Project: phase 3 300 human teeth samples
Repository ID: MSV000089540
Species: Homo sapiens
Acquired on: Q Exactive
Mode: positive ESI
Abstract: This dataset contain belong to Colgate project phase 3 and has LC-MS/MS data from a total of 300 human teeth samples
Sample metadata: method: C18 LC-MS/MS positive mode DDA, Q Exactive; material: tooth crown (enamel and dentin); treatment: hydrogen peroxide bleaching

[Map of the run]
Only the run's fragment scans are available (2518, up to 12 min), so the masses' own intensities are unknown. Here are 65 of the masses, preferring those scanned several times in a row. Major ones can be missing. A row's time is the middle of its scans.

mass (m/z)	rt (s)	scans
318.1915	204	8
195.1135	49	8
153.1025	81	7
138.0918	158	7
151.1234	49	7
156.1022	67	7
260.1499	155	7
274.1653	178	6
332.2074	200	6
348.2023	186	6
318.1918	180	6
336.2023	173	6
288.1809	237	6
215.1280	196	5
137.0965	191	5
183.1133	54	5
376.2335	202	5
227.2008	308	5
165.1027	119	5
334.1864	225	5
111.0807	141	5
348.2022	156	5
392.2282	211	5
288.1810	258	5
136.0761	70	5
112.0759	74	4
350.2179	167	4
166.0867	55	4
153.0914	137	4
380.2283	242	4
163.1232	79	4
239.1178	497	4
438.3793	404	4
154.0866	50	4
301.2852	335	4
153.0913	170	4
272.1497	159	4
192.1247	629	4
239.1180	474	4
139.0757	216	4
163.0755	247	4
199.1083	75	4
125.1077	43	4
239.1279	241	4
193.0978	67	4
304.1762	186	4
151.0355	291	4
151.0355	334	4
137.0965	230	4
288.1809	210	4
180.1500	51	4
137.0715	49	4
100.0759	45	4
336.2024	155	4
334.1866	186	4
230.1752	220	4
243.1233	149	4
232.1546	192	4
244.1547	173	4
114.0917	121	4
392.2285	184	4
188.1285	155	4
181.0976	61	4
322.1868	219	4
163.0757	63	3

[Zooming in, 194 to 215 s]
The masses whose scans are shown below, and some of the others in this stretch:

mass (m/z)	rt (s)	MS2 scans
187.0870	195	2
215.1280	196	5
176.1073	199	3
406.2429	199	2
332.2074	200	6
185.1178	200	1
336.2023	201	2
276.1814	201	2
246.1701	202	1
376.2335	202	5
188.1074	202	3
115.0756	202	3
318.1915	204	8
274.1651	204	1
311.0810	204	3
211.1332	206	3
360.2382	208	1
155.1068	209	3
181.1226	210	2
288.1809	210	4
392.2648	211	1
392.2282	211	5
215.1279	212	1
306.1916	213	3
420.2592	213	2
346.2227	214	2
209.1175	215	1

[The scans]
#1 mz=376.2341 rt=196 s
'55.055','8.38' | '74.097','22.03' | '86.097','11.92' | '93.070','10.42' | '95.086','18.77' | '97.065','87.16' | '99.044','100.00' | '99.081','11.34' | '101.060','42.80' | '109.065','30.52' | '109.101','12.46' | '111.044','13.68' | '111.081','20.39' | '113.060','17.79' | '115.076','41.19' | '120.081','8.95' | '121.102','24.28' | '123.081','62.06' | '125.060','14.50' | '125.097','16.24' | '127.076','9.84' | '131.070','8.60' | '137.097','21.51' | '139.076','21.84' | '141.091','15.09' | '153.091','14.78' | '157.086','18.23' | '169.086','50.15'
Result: The ion is C18H34NO7+.
Assigned peaks: 55.055 C4H7+; 93.070 C7H9+; 95.086 C7H11+; 97.065 C6H9O+; 99.044 C5H7O2+; 99.081 C6H11O+; 101.060 C5H9O2+; 109.065 C7H9O+; 109.101 C8H13+; 111.044 C6H7O2+; 111.081 C7H11O+; 113.060 C6H9O2+; 115.076 C6H11O2+; 121.102 C9H13+; 123.081 C8H11O+; 125.060 C7H9O2+; 125.097 C8H13O+; 127.076 C7H11O2+; 131.070 C6H11O3+; 137.097 C9H13O+; 139.076 C8H11O2+; 141.091 C8H13O2+; 153.091 C9H13O2+; 157.086 C8H13O3+; 169.086 C9H13O3+

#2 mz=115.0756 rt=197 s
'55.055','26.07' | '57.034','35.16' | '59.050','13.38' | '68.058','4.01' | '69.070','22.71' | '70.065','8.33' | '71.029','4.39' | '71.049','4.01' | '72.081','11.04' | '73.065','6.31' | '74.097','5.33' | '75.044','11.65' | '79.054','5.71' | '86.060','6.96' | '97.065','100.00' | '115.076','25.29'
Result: The ion is C6H11O2+.
Assigned peaks: 55.055 C4H7+ (loss of C2H4O2); 57.034 C3H5O+ (loss of C3H6O); 59.050 C3H7O+ (loss of C3H4O); 69.070 C5H9+ (loss of CH2O2); 71.049 C4H7O+ (loss of C2H4O); 73.065 C4H9O+ (loss of C2H2O); 75.044 C3H7O2+ (loss of C3H4); 79.054 C6H7+ (loss of 2 H2O); 97.065 C6H9O+ (loss of H2O); 115.076 C6H11O2+ precursor

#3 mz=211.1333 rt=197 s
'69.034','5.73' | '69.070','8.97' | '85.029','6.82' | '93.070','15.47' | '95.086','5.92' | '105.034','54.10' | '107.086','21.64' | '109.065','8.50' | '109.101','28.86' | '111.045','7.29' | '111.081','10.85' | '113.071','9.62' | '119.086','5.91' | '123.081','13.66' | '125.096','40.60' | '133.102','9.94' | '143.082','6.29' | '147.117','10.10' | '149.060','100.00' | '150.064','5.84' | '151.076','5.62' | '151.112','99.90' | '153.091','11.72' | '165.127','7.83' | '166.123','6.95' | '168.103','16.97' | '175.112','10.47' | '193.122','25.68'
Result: The ion is C12H19O3+.
Assigned peaks: 69.034 C4H5O+ (loss of C8H14O2); 69.070 C5H9+ (loss of C7H10O3); 85.029 C4H5O2+ (loss of C8H14O); 93.070 C7H9+ (loss of C5H10O3); 95.086 C7H11+ (loss of C5H8O3); 105.034 C7H5O+; 107.086 C8H11+ (loss of C4H8O3); 109.065 C7H9O+ (loss of C5H10O2); 109.101 C8H13+ (loss of C4H6O3); 111.045 C6H7O2+ (loss of C6H12O); 111.081 C7H11O+ (loss of C5H8O2); 119.086 C9H11+ (loss of C3H8O3); 123.081 C8H11O+ (loss of C4H8O2); 125.096 C8H13O+ (loss of C4H6O2); 133.102 C10H13+ (loss of C2H6O3); 147.117 C11H15+ (loss of CH2O2 + H2O); 149.060 C9H9O2+; 151.076 C9H11O2+ (loss of C3H8O); 151.112 C10H15O+ (loss of C2H4O2); 153.091 C9H13O2+ (loss of C3H6O); 165.127 C11H17O+ (loss of CH2O2); 175.112 C12H15O+ (loss of 2 H2O); 193.122 C12H17O2+ (loss of H2O)

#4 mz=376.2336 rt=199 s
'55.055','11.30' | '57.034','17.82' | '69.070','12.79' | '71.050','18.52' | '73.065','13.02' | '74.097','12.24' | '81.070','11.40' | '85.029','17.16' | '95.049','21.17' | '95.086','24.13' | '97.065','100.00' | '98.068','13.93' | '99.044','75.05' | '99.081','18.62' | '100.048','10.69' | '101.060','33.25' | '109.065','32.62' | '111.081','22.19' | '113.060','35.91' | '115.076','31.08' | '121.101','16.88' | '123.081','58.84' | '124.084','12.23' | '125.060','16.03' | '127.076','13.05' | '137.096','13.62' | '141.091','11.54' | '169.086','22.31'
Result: C18H34NO7+; most likely C18H30O7 as [M+NH4]+. No structure assigned.
Assigned peaks: 55.055 C4H7+; 57.034 C3H5O+; 69.070 C5H9+; 71.050 C4H7O+; 73.065 C4H9O+; 81.070 C6H9+; 85.029 C4H5O2+; 95.049 C6H7O+; 95.086 C7H11+; 97.065 C6H9O+; 99.044 C5H7O2+; 99.081 C6H11O+; 101.060 C5H9O2+; 109.065 C7H9O+; 111.081 C7H11O+; 113.060 C6H9O2+; 115.076 C6H11O2+; 121.101 C9H13+; 123.081 C8H11O+; 125.060 C7H9O2+; 127.076 C7H11O2+; 137.096 C9H13O+; 141.091 C8H13O2+; 169.086 C9H13O3+

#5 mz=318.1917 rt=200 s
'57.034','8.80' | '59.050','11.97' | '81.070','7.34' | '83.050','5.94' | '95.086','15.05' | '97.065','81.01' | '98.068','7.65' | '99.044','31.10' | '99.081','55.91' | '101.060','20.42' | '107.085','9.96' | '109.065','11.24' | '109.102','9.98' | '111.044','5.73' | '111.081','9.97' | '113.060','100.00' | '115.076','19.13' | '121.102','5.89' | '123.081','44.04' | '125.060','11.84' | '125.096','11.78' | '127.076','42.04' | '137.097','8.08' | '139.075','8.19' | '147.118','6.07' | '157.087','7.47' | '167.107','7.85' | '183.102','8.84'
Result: C15H28NO6+; most likely C15H24O6 as [M+NH4]+. No structure assigned.
Assigned peaks: 57.034 C3H5O+; 59.050 C3H7O+; 81.070 C6H9+; 83.050 C5H7O+; 95.086 C7H11+; 97.065 C6H9O+; 99.044 C5H7O2+; 99.081 C6H11O+; 101.060 C5H9O2+; 107.085 C8H11+; 109.065 C7H9O+; 109.102 C8H13+; 111.044 C6H7O2+; 111.081 C7H11O+; 113.060 C6H9O2+; 115.076 C6H11O2+; 121.102 C9H13+ (loss of C6H15NO6); 123.081 C8H11O+ (loss of C7H17NO5); 125.060 C7H9O2+ (loss of C8H19NO4); 125.096 C8H13O+ (loss of C7H15NO5); 127.076 C7H11O2+ (loss of C8H17NO4); 137.097 C9H13O+ (loss of C6H15NO5); 139.075 C8H11O2+ (loss of C7H17NO4); 147.118 C11H15+; 157.087 C8H13O3+ (loss of C7H15NO3); 167.107 C10H15O2+ (loss of C5H13NO4); 183.102 C10H15O3+ (loss of C5H13NO3)

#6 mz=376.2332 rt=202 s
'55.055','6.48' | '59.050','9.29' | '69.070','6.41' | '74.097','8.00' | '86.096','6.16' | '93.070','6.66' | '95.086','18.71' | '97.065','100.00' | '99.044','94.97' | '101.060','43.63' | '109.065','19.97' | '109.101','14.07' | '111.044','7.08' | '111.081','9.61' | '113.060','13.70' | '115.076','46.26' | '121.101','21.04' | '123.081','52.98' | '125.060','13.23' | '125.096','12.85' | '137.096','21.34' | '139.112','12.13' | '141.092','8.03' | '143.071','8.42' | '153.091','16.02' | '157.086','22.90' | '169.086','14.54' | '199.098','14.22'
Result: C18H34NO7+; most likely C18H30O7 as [M+NH4]+. No structure assigned.
Assigned peaks: 55.055 C4H7+; 59.050 C3H7O+; 69.070 C5H9+; 93.070 C7H9+; 95.086 C7H11+; 97.065 C6H9O+; 99.044 C5H7O2+; 101.060 C5H9O2+; 109.065 C7H9O+; 109.101 C8H13+; 111.044 C6H7O2+; 111.081 C7H11O+; 113.060 C6H9O2+; 115.076 C6H11O2+; 121.101 C9H13+; 123.081 C8H11O+; 125.060 C7H9O2+; 125.096 C8H13O+; 137.096 C9H13O+; 139.112 C9H15O+; 141.092 C8H13O2+; 143.071 C7H11O3+; 153.091 C9H13O2+; 157.086 C8H13O3+; 169.086 C9H13O3+; 199.098 C10H15O4+ (loss of C8H19NO3)

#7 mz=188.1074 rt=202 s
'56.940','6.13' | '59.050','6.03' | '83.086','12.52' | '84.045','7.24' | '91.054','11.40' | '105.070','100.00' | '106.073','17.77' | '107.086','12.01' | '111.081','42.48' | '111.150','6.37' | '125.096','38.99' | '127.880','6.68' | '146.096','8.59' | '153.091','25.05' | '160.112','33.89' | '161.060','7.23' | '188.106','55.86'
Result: The ion is C12H14NO+.
Assigned peaks: 59.050 C3H7O+ (loss of C9H7N); 83.086 C6H11+ (loss of C6H3NO); 84.045 C4H6NO+ (loss of C8H8); 91.054 C7H7+ (loss of C5H7NO); 105.070 C8H9+ (loss of C4H5NO); 107.086 C8H11+ (loss of C4H3NO); 111.081 C7H11O+ (loss of C5H3N); 146.096 C10H12N+ (loss of C2H2O); 160.112 C11H14N+ (loss of CO); 188.106 C12H14NO+ precursor

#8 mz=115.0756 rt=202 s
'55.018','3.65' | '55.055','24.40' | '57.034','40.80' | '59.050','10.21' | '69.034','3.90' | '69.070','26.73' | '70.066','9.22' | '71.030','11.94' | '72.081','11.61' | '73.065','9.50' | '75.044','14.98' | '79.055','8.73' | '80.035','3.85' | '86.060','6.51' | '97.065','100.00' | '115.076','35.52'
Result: The ion is C6H11O2+.
Assigned peaks: 55.055 C4H7+ (loss of C2H4O2); 57.034 C3H5O+ (loss of C3H6O); 59.050 C3H7O+ (loss of C3H4O); 69.070 C5H9+ (loss of CH2O2); 73.065 C4H9O+ (loss of C2H2O); 75.044 C3H7O2+ (loss of C3H4); 79.055 C6H7+ (loss of 2 H2O); 97.065 C6H9O+ (loss of H2O); 115.076 C6H11O2+ precursor

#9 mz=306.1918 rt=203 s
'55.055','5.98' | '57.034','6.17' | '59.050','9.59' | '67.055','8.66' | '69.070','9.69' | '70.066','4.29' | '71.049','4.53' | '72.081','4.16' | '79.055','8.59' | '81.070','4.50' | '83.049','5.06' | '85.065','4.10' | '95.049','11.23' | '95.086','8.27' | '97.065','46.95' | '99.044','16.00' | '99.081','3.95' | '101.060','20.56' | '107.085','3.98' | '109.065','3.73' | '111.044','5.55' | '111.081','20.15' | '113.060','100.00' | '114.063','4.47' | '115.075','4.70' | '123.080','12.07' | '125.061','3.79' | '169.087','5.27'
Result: C14H28NO6+; most likely C14H24O6 as [M+NH4]+. No structure assigned.
Assigned peaks: 55.055 C4H7+; 57.034 C3H5O+; 59.050 C3H7O+; 67.055 C5H7+; 69.070 C5H9+; 71.049 C4H7O+; 79.055 C6H7+; 81.070 C6H9+; 83.049 C5H7O+; 85.065 C5H9O+; 95.049 C6H7O+; 95.086 C7H11+; 97.065 C6H9O+; 99.044 C5H7O2+; 101.060 C5H9O2+; 111.044 C6H7O2+; 111.081 C7H11O+ (loss of C7H17NO5); 113.060 C6H9O2+ (loss of C8H19NO4); 115.075 C6H11O2+ (loss of C8H17NO4); 123.080 C8H11O+

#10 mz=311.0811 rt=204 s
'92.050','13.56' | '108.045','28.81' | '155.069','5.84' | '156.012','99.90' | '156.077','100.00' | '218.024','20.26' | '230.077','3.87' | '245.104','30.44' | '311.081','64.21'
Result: Sulfadimethoxine, C12H14N4O4S, [M+H]+, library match (level 2). SMILES COc1cc(NS(=O)(=O)c2ccc(N)cc2)nc(OC)n1 No standard was run, so an isomer is possible.
Assigned peaks: 92.050 C6H6N+ (*c1ccc(N)cc1); 108.045 C6H6NO+; 156.012 C6H6NO2S+ (*S(=O)(=O)c1ccc(N)cc1); 156.077 C6H10N3O2+ (*Nc1cc(OC)nc(OC)n1); 218.024 C6H8N3O4S+ (*S(=O)(=O)Nc1cc(OC)nc(OC)n1); 245.104 C12H13N4O2+ (loss of H2O2S); 311.081 C12H15N4O4S+ precursor

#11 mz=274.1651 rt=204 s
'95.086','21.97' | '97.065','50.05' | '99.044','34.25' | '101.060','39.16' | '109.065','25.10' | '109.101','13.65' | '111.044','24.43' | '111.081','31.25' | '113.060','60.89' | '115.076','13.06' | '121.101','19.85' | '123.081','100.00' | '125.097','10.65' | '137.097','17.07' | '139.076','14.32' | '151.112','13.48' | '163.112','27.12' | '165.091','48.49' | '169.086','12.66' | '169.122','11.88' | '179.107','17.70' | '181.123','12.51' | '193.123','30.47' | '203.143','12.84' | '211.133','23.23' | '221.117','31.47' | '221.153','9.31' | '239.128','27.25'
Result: The ion is C13H24NO5+.
Assigned peaks: 95.086 C7H11+ (loss of C6H13NO5); 97.065 C6H9O+ (loss of C7H15NO4); 99.044 C5H7O2+ (loss of C8H17NO3); 101.060 C5H9O2+ (loss of C8H15NO3); 109.065 C7H9O+ (loss of C6H15NO4); 109.101 C8H13+ (loss of C5H11NO5); 111.044 C6H7O2+ (loss of C7H17NO3); 111.081 C7H11O+ (loss of C6H13NO4); 113.060 C6H9O2+ (loss of C7H15NO3); 115.076 C6H11O2+ (loss of C7H13NO3); 121.101 C9H13+ (loss of C4H11NO5); 123.081 C8H11O+ (loss of C5H13NO4); 125.097 C8H13O+ (loss of C5H11NO4); 137.097 C9H13O+ (loss of C4H11NO4); 139.076 C8H11O2+ (loss of C5H13NO3); 151.112 C10H15O+ (loss of C3H9NO4); 163.112 C11H15O+; 165.091 C10H13O2+; 169.086 C9H13O3+ (loss of C4H11NO2); 169.122 C10H17O2+ (loss of C3H7NO3); 179.107 C11H15O2+; 181.123 C11H17O2+ (loss of C2H7NO3); 193.123 C12H17O2+; 211.133 C12H19O3+ (loss of CH5NO2); 221.117 C13H17O3+ (loss of 2 H2O + NH3); 239.128 C13H19O4+ (loss of H2O + NH3)

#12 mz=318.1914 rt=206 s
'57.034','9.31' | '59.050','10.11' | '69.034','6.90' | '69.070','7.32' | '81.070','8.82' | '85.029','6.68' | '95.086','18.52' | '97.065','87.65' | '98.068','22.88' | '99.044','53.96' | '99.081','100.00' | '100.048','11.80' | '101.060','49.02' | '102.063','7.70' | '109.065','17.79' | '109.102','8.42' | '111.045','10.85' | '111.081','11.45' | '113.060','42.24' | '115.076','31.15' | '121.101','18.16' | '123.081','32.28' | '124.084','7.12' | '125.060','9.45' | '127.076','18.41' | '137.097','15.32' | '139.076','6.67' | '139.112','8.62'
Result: C15H28NO6+; most likely C15H24O6 as [M+NH4]+. No structure assigned.
Assigned peaks: 57.034 C3H5O+; 59.050 C3H7O+; 69.034 C4H5O+; 69.070 C5H9+; 81.070 C6H9+; 85.029 C4H5O2+; 95.086 C7H11+; 97.065 C6H9O+; 99.044 C5H7O2+; 99.081 C6H11O+; 101.060 C5H9O2+; 109.065 C7H9O+; 109.102 C8H13+; 111.045 C6H7O2+; 111.081 C7H11O+; 113.060 C6H9O2+; 115.076 C6H11O2+; 121.101 C9H13+ (loss of C6H15NO6); 123.081 C8H11O+ (loss of C7H17NO5); 125.060 C7H9O2+ (loss of C8H19NO4); 127.076 C7H11O2+ (loss of C8H17NO4); 137.097 C9H13O+ (loss of C6H15NO5); 139.076 C8H11O2+ (loss of C7H17NO4); 139.112 C9H15O+ (loss of C6H13NO5)

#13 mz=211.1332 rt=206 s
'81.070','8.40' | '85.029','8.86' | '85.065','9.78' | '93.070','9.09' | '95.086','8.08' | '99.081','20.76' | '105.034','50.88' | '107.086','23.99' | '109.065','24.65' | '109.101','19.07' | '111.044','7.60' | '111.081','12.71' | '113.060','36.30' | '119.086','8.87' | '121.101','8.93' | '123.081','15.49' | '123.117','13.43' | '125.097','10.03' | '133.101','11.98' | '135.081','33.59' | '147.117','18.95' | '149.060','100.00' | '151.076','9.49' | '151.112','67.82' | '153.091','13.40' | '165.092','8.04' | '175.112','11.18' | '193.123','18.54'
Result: The ion is C12H19O3+.
Assigned peaks: 81.070 C6H9+ (loss of C6H10O3); 85.029 C4H5O2+ (loss of C8H14O); 85.065 C5H9O+ (loss of C7H10O2); 93.070 C7H9+ (loss of C5H10O3); 95.086 C7H11+ (loss of C5H8O3); 99.081 C6H11O+ (loss of C6H8O2); 105.034 C7H5O+; 107.086 C8H11+ (loss of C4H8O3); 109.065 C7H9O+ (loss of C5H10O2); 109.101 C8H13+ (loss of C4H6O3); 111.044 C6H7O2+ (loss of C6H12O); 111.081 C7H11O+ (loss of C5H8O2); 113.060 C6H9O2+ (loss of C6H10O); 119.086 C9H11+ (loss of C3H8O3); 121.101 C9H13+ (loss of C3H6O3); 123.081 C8H11O+ (loss of C4H8O2); 123.117 C9H15+ (loss of C3H4O3); 125.097 C8H13O+ (loss of C4H6O2); 133.101 C10H13+ (loss of C2H6O3); 135.081 C9H11O+ (loss of C3H8O2); 147.117 C11H15+ (loss of CH2O2 + H2O); 149.060 C9H9O2+; 151.076 C9H11O2+ (loss of C3H8O); 151.112 C10H15O+ (loss of C2H4O2); 153.091 C9H13O2+ (loss of C3H6O); 165.092 C10H13O2+ (loss of C2H6O); 175.112 C12H15O+ (loss of 2 H2O); 193.123 C12H17O2+ (loss of H2O)

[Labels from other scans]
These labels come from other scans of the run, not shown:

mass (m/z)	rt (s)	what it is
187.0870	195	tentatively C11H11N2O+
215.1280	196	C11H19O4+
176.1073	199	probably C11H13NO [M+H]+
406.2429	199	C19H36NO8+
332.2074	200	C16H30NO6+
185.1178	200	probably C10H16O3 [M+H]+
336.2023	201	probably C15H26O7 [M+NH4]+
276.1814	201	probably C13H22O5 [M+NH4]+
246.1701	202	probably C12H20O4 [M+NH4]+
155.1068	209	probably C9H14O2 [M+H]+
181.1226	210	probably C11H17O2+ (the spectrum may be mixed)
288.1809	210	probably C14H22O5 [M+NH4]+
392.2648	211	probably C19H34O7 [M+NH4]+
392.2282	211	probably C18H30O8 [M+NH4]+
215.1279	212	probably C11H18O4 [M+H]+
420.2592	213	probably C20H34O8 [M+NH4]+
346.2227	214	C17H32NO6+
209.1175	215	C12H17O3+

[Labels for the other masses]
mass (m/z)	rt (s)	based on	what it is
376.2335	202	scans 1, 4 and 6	probably C18H30O7 [M+NH4]+
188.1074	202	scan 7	C12H14NO+
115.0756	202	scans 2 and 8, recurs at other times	C6H11O2+ (perhaps background, or a peak's tail)
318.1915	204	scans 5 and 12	probably C15H24O6 [M+NH4]+
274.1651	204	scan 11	C13H24NO5+
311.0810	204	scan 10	putatively Sulfadimethoxine, C12H14N4O4S [M+H]+, often an added standard
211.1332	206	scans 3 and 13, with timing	probably [M+H-H2O]+ of the molecule that gives 246.1701 (C12H20O4)
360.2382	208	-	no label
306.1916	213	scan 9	probably C14H24O6 [M+NH4]+

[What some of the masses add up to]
- At 202 s, 2 masses probably come from one molecule, C12H20O4: 246.1701 [M+NH4]+ and 211.1332 [M+H-H2O]+.